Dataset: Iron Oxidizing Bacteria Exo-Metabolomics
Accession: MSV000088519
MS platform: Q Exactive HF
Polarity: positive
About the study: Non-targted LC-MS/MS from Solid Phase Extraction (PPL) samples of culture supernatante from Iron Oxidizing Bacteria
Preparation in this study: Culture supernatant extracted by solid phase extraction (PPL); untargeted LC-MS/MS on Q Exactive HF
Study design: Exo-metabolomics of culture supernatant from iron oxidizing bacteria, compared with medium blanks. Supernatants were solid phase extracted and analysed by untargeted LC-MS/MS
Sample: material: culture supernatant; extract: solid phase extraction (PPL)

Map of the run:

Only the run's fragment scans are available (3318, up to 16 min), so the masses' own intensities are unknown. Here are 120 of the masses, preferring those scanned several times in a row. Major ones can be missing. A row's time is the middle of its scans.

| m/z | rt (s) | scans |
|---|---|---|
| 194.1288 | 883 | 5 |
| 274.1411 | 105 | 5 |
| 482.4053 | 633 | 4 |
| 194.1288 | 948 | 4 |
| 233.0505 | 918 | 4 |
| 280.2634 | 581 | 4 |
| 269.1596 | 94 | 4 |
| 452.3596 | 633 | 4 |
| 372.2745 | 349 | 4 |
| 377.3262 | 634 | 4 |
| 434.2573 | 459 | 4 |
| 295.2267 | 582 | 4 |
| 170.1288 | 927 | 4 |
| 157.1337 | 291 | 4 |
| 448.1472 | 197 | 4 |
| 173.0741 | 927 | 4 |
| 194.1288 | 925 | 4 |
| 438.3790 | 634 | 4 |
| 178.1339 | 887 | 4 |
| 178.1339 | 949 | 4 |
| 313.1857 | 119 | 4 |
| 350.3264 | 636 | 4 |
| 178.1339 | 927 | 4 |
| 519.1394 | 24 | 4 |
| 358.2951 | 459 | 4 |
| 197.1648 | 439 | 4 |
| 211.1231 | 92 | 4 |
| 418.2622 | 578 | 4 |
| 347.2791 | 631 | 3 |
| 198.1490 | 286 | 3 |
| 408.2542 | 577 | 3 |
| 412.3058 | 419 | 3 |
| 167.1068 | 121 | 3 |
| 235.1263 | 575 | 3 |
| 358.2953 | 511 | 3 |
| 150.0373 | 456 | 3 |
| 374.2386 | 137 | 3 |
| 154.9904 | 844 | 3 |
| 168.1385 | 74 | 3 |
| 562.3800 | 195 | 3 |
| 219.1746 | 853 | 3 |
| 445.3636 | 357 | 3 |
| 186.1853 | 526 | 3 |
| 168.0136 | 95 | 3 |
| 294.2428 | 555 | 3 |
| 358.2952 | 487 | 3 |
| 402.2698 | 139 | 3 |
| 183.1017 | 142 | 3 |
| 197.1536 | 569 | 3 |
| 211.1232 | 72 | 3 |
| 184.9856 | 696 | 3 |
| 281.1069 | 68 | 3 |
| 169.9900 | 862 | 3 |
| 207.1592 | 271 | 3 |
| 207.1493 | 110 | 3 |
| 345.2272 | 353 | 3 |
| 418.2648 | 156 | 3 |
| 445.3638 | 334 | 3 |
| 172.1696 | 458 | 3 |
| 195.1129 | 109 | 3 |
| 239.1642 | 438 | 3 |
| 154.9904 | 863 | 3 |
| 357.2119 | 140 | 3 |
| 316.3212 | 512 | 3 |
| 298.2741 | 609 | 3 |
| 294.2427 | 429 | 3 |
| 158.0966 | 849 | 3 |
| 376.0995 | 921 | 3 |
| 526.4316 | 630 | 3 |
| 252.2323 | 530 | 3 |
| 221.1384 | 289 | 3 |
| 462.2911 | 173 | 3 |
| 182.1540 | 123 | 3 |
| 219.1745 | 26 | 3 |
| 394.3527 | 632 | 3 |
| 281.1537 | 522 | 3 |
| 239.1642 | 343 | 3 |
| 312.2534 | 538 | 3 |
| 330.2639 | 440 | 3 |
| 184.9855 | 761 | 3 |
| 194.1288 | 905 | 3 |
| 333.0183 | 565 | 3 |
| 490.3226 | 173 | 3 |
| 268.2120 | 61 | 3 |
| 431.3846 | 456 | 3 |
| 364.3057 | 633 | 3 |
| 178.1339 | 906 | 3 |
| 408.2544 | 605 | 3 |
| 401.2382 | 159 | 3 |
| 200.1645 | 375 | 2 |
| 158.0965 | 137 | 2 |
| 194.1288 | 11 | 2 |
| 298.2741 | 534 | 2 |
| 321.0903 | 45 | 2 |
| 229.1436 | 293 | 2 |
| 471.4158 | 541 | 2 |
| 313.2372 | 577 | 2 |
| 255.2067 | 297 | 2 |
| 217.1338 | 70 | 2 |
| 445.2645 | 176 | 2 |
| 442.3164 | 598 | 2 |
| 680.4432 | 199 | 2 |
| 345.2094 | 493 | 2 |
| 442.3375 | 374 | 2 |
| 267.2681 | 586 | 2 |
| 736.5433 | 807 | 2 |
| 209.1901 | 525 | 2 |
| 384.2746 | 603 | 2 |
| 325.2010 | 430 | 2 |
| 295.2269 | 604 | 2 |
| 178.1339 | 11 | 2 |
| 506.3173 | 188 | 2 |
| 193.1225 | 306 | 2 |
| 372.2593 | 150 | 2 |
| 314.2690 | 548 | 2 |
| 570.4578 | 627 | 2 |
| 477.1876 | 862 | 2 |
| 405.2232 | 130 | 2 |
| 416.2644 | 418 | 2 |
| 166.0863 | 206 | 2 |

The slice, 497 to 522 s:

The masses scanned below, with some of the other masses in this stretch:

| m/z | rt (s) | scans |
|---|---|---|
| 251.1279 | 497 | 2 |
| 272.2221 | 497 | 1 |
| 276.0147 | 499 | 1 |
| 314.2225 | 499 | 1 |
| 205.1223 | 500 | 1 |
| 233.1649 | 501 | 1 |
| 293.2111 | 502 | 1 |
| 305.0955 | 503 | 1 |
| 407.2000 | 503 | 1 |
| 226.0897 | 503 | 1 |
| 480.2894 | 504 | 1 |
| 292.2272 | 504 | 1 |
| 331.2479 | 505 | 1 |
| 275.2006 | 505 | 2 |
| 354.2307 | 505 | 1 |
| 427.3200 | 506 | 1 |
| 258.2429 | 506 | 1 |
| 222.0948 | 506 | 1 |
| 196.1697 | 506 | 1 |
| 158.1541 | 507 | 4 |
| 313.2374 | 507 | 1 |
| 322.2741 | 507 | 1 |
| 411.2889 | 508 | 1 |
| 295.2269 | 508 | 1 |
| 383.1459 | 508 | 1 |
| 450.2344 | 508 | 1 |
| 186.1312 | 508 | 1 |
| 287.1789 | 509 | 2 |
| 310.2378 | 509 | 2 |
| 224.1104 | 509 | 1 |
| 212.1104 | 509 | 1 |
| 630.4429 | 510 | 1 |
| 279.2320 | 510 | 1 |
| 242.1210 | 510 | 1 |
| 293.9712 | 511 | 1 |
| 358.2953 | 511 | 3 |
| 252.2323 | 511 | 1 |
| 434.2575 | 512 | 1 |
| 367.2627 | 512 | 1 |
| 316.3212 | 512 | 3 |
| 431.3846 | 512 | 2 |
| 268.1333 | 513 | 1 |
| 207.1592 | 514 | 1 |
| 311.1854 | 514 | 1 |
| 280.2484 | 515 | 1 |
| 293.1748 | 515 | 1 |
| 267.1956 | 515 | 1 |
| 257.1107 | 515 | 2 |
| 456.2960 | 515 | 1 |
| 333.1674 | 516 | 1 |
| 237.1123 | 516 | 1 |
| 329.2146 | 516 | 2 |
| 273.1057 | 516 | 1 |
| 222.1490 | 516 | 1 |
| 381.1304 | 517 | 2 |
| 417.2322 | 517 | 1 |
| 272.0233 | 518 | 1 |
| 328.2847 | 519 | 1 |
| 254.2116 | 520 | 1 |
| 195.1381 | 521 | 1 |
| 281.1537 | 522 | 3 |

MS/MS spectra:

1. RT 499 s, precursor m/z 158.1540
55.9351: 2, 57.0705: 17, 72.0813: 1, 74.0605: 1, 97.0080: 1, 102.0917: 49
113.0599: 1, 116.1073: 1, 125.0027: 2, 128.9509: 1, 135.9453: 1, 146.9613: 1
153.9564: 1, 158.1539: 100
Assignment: Ion C9H20NO+, likely [M+H]+ of C9H19NO; structure open.
Peak assignments:
- 57.0705 C4H9+ (C5H11NO lost)
- 102.0917 C5H12NO+ (C4H8 lost)
- 158.1539 precursor

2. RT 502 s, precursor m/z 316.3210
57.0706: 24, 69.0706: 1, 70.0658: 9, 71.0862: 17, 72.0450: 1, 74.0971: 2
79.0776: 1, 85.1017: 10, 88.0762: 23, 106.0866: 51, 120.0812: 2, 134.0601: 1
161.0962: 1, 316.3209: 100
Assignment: Ion formula C19H42NO2+; adduct and structure open.
Peak assignments:
- 57.0706 C4H9+
- 71.0862 C5H11+
- 85.1017 C6H13+
- 316.3209 precursor

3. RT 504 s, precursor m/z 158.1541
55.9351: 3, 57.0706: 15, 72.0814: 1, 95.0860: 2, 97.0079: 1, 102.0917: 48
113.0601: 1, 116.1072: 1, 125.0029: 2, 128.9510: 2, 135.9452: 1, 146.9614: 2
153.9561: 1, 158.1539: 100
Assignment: Ion C9H20NO+, likely [M+H]+ of C9H19NO; structure open.
Peak assignments:
- 57.0706 C4H9+ (C5H11NO lost)
- 102.0917 C5H12NO+ (C4H8 lost)
- 158.1539 precursor

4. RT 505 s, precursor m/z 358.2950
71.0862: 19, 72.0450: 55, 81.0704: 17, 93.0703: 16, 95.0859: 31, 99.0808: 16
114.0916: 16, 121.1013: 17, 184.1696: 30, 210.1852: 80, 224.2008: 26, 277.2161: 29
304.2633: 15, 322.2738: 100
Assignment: Ion formula C20H40NO4+; adduct and structure open.
Peak assignments:
- 71.0862 C5H11+
- 72.0450 C3H6NO+
- 81.0704 C6H9+
- 93.0703 C7H9+
- 95.0859 C7H11+
- 99.0808 C6H11O+
- 114.0916 C6H12NO+
- 121.1013 C9H13+
- 184.1696 C11H22NO+ (C9H18O3 lost)
- 210.1852 C13H24NO+ (C7H16O3 lost)
- 224.2008 C14H26NO+ (C6H14O3 lost)
- 277.2161 C18H29O2+

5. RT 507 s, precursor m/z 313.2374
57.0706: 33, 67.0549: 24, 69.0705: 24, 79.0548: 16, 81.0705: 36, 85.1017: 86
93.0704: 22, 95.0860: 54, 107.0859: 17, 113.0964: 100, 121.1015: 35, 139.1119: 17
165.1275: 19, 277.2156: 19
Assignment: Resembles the [M+H-H2O]+ spectrum of FA 18:1;O2 (m/z 297.2424); the precursor differs by +O. That gives C18H33O4+. The link is tentative.
Peak assignments:
- 57.0706 C4H9+
- 67.0549 C5H7+
- 69.0705 C5H9+
- 79.0548 C6H7+
- 81.0705 C6H9+
- 85.1017 C6H13+
- 93.0704 C7H9+
- 95.0860 C7H11+
- 107.0859 C8H11+
- 113.0964 C7H13O+
- 121.1015 C9H13+ (C9H20O4 lost)
- 139.1119 C9H15O+ (C9H18O3 lost)
- 165.1275 C11H17O+ (C7H16O3 lost)

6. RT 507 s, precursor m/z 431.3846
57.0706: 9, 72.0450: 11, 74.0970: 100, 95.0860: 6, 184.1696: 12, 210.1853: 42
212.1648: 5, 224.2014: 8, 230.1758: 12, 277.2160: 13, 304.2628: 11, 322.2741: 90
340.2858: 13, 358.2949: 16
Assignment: Low-mass fragments fit 95.0860 C7H11+, 74.0970 C4H12N+, 72.0450 C3H6NO+. Ranked ion formulas (unconfirmed): C24H51N2O4+ 0.34.

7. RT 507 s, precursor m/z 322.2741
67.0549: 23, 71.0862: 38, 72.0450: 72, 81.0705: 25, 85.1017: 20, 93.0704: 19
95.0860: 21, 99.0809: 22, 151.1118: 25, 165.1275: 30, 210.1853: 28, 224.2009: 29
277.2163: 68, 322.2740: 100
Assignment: Ion formula C20H36NO2+; adduct and structure open.
Peak assignments:
- 67.0549 C5H7+
- 71.0862 C5H11+
- 72.0450 C3H6NO+
- 81.0705 C6H9+
- 85.1017 C6H13+
- 93.0704 C7H9+
- 95.0860 C7H11+
- 99.0809 C6H11O+
- 151.1118 C10H15O+ (C10H21NO lost)
- 165.1275 C11H17O+ (C9H19NO lost)
- 210.1853 C13H24NO+ (C7H12O lost)
- 224.2009 C14H26NO+ (C6H10O lost)
- 277.2163 C18H29O2+ (C2H7N lost)
- 322.2740 precursor

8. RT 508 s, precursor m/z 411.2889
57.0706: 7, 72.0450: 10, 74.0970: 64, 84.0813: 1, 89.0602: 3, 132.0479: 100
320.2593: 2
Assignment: Ranked ion formulas (unconfirmed): C19H43N2O5S+ 0.76. If right, neutral C19H42N2O5S, [M+H]+. If C19H43N2O5S+: fragments: 132.0479 C5H10NOS+, 74.0970 C4H12N+, 72.0450 C3H6NO+, 57.0706 C4H9+.

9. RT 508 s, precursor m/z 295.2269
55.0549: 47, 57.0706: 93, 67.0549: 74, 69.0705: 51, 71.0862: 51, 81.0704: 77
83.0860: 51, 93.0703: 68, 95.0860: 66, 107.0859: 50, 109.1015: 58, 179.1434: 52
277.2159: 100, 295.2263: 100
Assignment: Ion formula C18H31O3+; adduct and structure open.
Peak assignments:
- 55.0549 C4H7+
- 57.0706 C4H9+
- 67.0549 C5H7+
- 69.0705 C5H9+
- 71.0862 C5H11+
- 81.0704 C6H9+
- 83.0860 C6H11+
- 93.0703 C7H9+
- 95.0860 C7H11+
- 107.0859 C8H11+ (C10H20O3 lost)
- 109.1015 C8H13+ (C10H18O3 lost)
- 179.1434 C12H19O+ (C6H12O2 lost)
- 295.2263 precursor

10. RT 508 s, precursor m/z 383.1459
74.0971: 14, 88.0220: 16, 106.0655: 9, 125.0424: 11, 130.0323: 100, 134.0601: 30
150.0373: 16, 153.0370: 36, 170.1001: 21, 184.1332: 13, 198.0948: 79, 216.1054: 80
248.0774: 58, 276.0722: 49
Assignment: Low-mass fragments fit 134.0601 C8H8NO+, 106.0655 C7H8N+, 74.0971 C4H12N+. Ranked ion formulas (unconfirmed): C18H27N2O3S2+ 0.27.

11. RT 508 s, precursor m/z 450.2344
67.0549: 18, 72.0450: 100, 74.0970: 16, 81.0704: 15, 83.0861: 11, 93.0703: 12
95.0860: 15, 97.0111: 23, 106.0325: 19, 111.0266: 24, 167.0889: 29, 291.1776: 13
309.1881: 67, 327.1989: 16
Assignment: Low-mass fragments fit 95.0860 C7H11+, 93.0703 C7H9+, 83.0861 C6H11+, 81.0704 C6H9+, 74.0970 C4H12N+, 72.0450 C3H6NO+, 67.0549 C5H7+.

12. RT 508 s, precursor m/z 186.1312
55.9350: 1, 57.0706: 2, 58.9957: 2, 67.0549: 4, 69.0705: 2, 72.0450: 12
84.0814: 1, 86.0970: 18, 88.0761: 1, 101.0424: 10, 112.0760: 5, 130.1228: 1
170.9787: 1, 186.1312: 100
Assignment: Best ion formula, uncertain: C10H20NS+.
Peak assignments:
- 57.0706 C4H9+ (C6H11NS lost)
- 58.9957 C2H3S+ (C8H17N lost)
- 67.0549 C5H7+ (C5H13NS lost)
- 69.0705 C5H9+ (C5H11NS lost)
- 84.0814 C5H10N+ (C5H10S lost)
- 86.0970 C5H12N+ (C5H8S lost)
- 101.0424 C5H9S+ (C5H11N lost)
- 186.1312 precursor

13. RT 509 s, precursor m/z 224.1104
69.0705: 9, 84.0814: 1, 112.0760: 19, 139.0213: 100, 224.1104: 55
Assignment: Ion C12H18NOS+, likely [M+H]+ of C12H17NOS; structure open.
Peak assignments:
- 69.0705 C5H9+ (C7H9NOS lost)
- 112.0760 C6H10NO+ (C6H8S lost)
- 139.0213 C7H7OS+ (C5H11N lost)
- 224.1104 precursor
Possible structures for C12H17NOS [M+H]+ (probability):
- (4,5-dimethylthiophen-2-yl)-piperidin-1-ylmethanone, Cc1cc(C(=O)N2CCCCC2)sc1C: 0.22
- other: 0.78

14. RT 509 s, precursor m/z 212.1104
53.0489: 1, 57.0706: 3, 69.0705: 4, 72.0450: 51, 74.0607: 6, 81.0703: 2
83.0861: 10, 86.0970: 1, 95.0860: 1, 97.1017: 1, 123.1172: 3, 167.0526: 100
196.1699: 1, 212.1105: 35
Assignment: Ion C11H18NOS+, likely [M+H]+ of C11H17NOS; structure open. Class: Thiophenes.
Peak assignments:
- 72.0450 C3H6NO+ (C8H12S lost)
- 74.0607 C3H8NO+ (C8H10S lost)
- 83.0861 C6H11+ (C5H7NOS lost)
- 167.0526 C9H11OS+ (C2H7N lost)
- 212.1105 precursor

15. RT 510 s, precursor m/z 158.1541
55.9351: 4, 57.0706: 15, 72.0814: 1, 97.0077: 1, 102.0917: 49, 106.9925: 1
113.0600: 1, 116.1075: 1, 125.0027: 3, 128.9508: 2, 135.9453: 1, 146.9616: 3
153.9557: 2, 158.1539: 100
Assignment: Ion C9H20NO+, likely [M+H]+ of C9H19NO; structure open.
Peak assignments:
- 57.0706 C4H9+ (C5H11NO lost)
- 102.0917 C5H12NO+ (C4H8 lost)
- 158.1539 precursor
Possible structures for C9H19NO [M+H]+ (probability):
- 3-methyl-N-(2-methylpropyl)butanamide, CC(C)CNC(=O)CC(C)C: 0.06
- N-(2-methylpropyl)pentanamide, CCCCC(=O)NCC(C)C: 0.06
- N,N-dibutylformamide, CCCCN(C=O)CCCC: 0.05
- other: 0.83

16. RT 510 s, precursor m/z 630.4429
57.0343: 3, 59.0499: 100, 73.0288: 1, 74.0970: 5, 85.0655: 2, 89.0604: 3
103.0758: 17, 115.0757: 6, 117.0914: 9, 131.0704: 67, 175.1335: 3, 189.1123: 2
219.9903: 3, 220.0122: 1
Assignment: Ion C30H64NO12+, likely [M+NH4]+ of C30H60O12; structure open.
Peak assignments:
- 59.0499 C3H7O+
- 103.0758 C5H11O2+
- 115.0757 C6H11O2+
- 117.0914 C6H13O2+
- 131.0704 C6H11O3+
Possible structures for C30H60O12 [M+NH4]+ (probability):
- CC(O)COC(C)COC(C)COC(C)COC(C)COC(C)COC(C)COC(C)COC(C)COC(C)C(=O)O (in silico): 0.11
- CC(O)COC(C)COC(C)COC(C)COC(C)COC(C)COC(C)COC(C)COC(C)COCCC(=O)O: 0.04
- other: 0.85

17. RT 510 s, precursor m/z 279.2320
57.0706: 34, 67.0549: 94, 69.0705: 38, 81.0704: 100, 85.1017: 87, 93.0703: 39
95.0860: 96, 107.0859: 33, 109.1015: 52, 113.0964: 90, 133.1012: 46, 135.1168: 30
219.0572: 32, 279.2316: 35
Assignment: Ion formula C18H31O2+; adduct and structure open. Class: Fatty Acyls.
Peak assignments:
- 57.0706 C4H9+
- 67.0549 C5H7+
- 69.0705 C5H9+
- 81.0704 C6H9+ (C12H22O2 lost)
- 85.1017 C6H13+ (C12H18O2 lost)
- 93.0703 C7H9+ (C11H22O2 lost)
- 95.0860 C7H11+ (C11H20O2 lost)
- 107.0859 C8H11+ (C10H20O2 lost)
- 109.1015 C8H13+ (C10H18O2 lost)
- 113.0964 C7H13O+ (C11H18O lost)
- 133.1012 C10H13+ (C8H18O2 lost)
- 135.1168 C10H15+ (C8H16O2 lost)
- 279.2316 precursor

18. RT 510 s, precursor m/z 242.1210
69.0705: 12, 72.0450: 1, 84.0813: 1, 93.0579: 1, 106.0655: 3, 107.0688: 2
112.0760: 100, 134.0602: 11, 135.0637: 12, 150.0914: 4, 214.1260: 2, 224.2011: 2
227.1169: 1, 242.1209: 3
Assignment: Best ion formula, uncertain: C12H20NO2S+.
Peak assignments:
- 69.0705 C5H9+ (C7H11NO2S lost)
- 112.0760 C6H10NO+ (C6H10OS lost)
- 134.0602 C8H8NO+
- 150.0914 C9H12NO+ (C3H8OS lost)
- 242.1209 precursor

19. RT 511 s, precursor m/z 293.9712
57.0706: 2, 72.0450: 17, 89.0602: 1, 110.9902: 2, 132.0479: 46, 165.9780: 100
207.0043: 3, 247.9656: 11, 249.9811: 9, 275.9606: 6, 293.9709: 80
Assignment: Losses from the precursor: CH2O2 to 247.9656. Low-mass fragments fit 72.0450 C3H6NO+.

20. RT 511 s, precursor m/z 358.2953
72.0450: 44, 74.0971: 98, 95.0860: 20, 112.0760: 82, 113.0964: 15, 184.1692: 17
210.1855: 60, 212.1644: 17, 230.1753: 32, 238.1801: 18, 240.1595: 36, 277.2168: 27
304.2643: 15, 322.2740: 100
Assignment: Ion formula C20H40NO4+; adduct and structure open.
Peak assignments:
- 72.0450 C3H6NO+
- 74.0971 C4H12N+
- 95.0860 C7H11+
- 112.0760 C6H10NO+
- 113.0964 C7H13O+
- 184.1692 C11H22NO+ (C9H18O3 lost)
- 210.1855 C13H24NO+ (C7H16O3 lost)
- 212.1644 C12H22NO2+ (C8H18O2 lost)
- 230.1753 C12H24NO3+ (C8H16O lost)
- 277.2168 C18H29O2+
- 304.2643 C20H34NO+ (3 H2O lost)

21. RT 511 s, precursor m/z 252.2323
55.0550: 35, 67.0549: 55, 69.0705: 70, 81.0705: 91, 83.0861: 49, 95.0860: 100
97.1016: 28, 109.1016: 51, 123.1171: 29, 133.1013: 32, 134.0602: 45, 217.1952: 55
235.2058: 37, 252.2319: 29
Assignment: A weak lead: FA 16:2 amide, C16H29NO, [M+H]+.
Peak assignments:
- 55.0550 C4H7+ (C12H23NO lost)
- 67.0549 C5H7+ (C11H23NO lost)
- 69.0705 C5H9+ (C11H21NO lost)
- 81.0705 C6H9+ (C10H21NO lost)
- 83.0861 C6H11+ (C10H19NO lost)
- 95.0860 C7H11+ (C9H19NO lost)
- 97.1016 C7H13+ (C9H17NO lost)
- 109.1016 C8H13+ (C8H17NO lost)
- 123.1171 C9H15+ (C7H15NO lost)
- 133.1013 C10H13+
- 217.1952 C16H25+ (H2O + NH3 lost)
- 235.2058 C16H27O+ (NH3 lost)
- 252.2319 precursor

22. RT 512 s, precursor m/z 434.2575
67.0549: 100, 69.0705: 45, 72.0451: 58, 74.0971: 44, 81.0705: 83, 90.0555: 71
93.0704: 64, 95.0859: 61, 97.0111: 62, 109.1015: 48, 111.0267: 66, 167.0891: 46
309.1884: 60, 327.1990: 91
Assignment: Best ion formula, uncertain: C21H40NO6S+.
Peak assignments:
- 67.0549 C5H7+
- 69.0705 C5H9+
- 72.0451 C3H6NO+
- 74.0971 C4H12N+
- 81.0705 C6H9+
- 90.0555 C3H8NO2+
- 93.0704 C7H9+
- 95.0859 C7H11+
- 97.0111 C5H5S+
- 109.1015 C8H13+
- 111.0267 C6H7S+
- 167.0891 C10H15S+
- 309.1884 C18H29O2S+
- 327.1990 C18H31O3S+ (C3H9NO3 lost)

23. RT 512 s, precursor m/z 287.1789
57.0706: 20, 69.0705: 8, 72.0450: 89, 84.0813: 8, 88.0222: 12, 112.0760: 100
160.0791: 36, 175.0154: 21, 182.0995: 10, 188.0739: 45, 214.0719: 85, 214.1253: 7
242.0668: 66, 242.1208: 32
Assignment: Losses from the precursor: C2H7N to 242.1208. Low-mass fragments fit 112.0760 C6H10NO+, 84.0813 C5H10N+, 72.0450 C3H6NO+, 69.0705 C5H9+.

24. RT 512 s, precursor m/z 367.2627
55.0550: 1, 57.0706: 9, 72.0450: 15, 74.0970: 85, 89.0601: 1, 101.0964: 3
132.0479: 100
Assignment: Low-mass fragments fit 74.0970 C4H12N+, 72.0450 C3H6NO+, 57.0706 C4H9+.

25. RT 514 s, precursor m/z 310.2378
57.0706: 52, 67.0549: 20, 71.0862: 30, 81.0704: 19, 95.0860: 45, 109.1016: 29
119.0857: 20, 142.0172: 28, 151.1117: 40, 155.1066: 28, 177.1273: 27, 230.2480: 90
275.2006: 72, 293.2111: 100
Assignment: Ion formula C18H32NO3+; adduct and structure open. This scan alone may not settle the call.
Peak assignments:
- 57.0706 C4H9+
- 67.0549 C5H7+
- 71.0862 C5H11+
- 81.0704 C6H9+
- 95.0860 C7H11+
- 109.1016 C8H13+
- 119.0857 C9H11+ (C9H21NO3 lost)
- 151.1117 C10H15O+ (C8H17NO2 lost)
- 155.1066 C9H15O2+ (C9H17NO lost)
- 177.1273 C12H17O+ (C6H15NO2 lost)
- 275.2006 C18H27O2+ (H2O + NH3 lost)
- 293.2111 C18H29O3+ (NH3 lost)

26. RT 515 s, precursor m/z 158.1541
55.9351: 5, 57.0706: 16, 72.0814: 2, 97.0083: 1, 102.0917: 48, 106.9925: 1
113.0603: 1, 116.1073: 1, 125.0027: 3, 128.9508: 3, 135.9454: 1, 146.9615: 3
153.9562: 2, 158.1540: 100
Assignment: Ion C9H20NO+, likely [M+H]+ of C9H19NO; structure open.
Peak assignments:
- 57.0706 C4H9+ (C5H11NO lost)
- 102.0917 C5H12NO+ (C4H8 lost)
- 158.1540 precursor
Possible structures for C9H19NO [M+H]+ (probability):
- 3-methyl-N-(2-methylpropyl)butanamide, CC(C)CNC(=O)CC(C)C: 0.06
- N-(2-methylpropyl)pentanamide, CCCCC(=O)NCC(C)C: 0.06
- N,N-dibutylformamide, CCCCN(C=O)CCCC: 0.05
- other: 0.83

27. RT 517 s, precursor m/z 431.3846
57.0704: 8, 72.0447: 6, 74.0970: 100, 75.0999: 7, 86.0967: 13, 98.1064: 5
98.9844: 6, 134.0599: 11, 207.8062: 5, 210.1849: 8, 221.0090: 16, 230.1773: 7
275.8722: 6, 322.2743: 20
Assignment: Low-mass fragments fit 86.0967 C5H12N+, 74.0970 C4H12N+, 72.0447 C3H6NO+, 57.0704 C4H9+. Ranked ion formulas (unconfirmed): C24H51N2O4+ 0.35.

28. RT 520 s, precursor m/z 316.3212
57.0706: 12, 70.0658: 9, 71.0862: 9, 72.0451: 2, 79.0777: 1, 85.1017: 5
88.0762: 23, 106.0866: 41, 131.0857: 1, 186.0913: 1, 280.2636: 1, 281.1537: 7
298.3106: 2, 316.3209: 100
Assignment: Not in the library, but it fragments like 2,2'-(Tetradecylimino)diethanol (CCCCCCCCCCCCCCN(CCO)CCO) offset by +14.0157 = +CH2. That gives C19H41NO2 ([M+H]+). The formula is firmer than the structure.
Peak assignments:
- 57.0706 C4H9+
- 70.0658 C4H8N+
- 71.0862 C5H11+
- 85.1017 C6H13+
- 88.0762 C4H10NO+
- 106.0866 C4H12NO2+
- 298.3106 C19H40NO+ (H2O lost)
- 316.3209 precursor

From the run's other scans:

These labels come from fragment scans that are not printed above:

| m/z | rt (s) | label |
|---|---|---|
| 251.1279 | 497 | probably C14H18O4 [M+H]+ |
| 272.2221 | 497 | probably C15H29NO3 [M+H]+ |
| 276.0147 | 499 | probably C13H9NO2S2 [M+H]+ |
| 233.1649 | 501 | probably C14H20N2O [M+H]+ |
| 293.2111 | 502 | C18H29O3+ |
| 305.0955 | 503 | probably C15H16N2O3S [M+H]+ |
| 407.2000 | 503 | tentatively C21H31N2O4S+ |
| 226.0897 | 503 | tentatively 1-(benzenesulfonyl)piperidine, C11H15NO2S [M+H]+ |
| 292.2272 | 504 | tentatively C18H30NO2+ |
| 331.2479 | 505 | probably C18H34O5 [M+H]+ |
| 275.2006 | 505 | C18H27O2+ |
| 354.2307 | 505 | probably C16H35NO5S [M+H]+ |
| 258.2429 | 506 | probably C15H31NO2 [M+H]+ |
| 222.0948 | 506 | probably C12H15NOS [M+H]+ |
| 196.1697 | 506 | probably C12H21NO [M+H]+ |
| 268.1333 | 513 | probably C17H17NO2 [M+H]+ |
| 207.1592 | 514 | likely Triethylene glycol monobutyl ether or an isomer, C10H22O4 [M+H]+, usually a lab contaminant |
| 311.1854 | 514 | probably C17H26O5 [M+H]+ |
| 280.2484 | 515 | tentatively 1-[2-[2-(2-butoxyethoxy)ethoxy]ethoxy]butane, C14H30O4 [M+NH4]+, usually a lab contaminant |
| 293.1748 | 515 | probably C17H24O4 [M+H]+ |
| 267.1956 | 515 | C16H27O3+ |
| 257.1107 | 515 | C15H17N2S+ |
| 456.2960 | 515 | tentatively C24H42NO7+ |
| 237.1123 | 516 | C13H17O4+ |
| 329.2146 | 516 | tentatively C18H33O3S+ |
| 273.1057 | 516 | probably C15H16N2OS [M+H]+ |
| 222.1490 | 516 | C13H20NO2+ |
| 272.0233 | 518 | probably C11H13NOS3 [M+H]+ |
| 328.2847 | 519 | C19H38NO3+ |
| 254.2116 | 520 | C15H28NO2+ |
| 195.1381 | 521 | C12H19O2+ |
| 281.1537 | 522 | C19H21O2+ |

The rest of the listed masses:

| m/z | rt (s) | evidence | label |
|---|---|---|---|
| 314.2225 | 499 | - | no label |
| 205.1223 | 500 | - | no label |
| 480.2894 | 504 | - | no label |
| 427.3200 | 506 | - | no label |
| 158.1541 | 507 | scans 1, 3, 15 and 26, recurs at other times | probably C9H19NO [M+H]+ (perhaps background, or a peak's tail) |
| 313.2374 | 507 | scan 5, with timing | probably [M+H-H2O]+ of the molecule that gives 331.2479 (C18H34O5) |
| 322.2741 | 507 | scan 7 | C20H36NO2+ |
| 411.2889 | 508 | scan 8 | no label |
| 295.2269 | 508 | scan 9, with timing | probably [M+H-2H2O]+ of the molecule that gives 331.2479 (C18H34O5) |
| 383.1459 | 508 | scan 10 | no label |
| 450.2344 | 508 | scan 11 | no label |
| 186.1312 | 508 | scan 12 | tentatively C10H20NS+ |
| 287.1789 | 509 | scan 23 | no label |
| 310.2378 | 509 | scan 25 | probably C18H32NO3+ |
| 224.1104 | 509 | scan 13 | probably C12H17NOS [M+H]+ |
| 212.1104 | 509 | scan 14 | probably C11H17NOS [M+H]+ |
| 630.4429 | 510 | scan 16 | probably C30H60O12 [M+NH4]+ |
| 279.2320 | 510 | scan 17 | C18H31O2+ |
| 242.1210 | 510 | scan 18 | tentatively C12H20NO2S+ |
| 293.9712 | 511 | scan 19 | no label |
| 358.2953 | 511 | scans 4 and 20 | C20H40NO4+ |
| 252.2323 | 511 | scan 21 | tentatively FA 16:2 amide, C16H29NO [M+H]+ |
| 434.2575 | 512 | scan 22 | tentatively C21H40NO6S+ |
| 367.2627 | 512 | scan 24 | no label |
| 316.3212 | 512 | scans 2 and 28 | probably C19H41NO2 [M+H]+ |
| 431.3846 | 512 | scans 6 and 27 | no label |
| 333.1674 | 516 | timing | probably [M+Na]+ of the molecule that gives 311.1854 (C17H26O5) |
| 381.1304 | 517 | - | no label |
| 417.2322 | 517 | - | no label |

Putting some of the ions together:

- At 505 s, 3 masses probably come from one molecule, C18H34O5: 331.2479 [M+H]+, 313.2374 [M+H-H2O]+ and 295.2269 [M+H-2H2O]+.
- At 514 s, 2 masses probably come from one molecule, C17H26O5: 311.1854 [M+H]+ and 333.1674 [M+Na]+.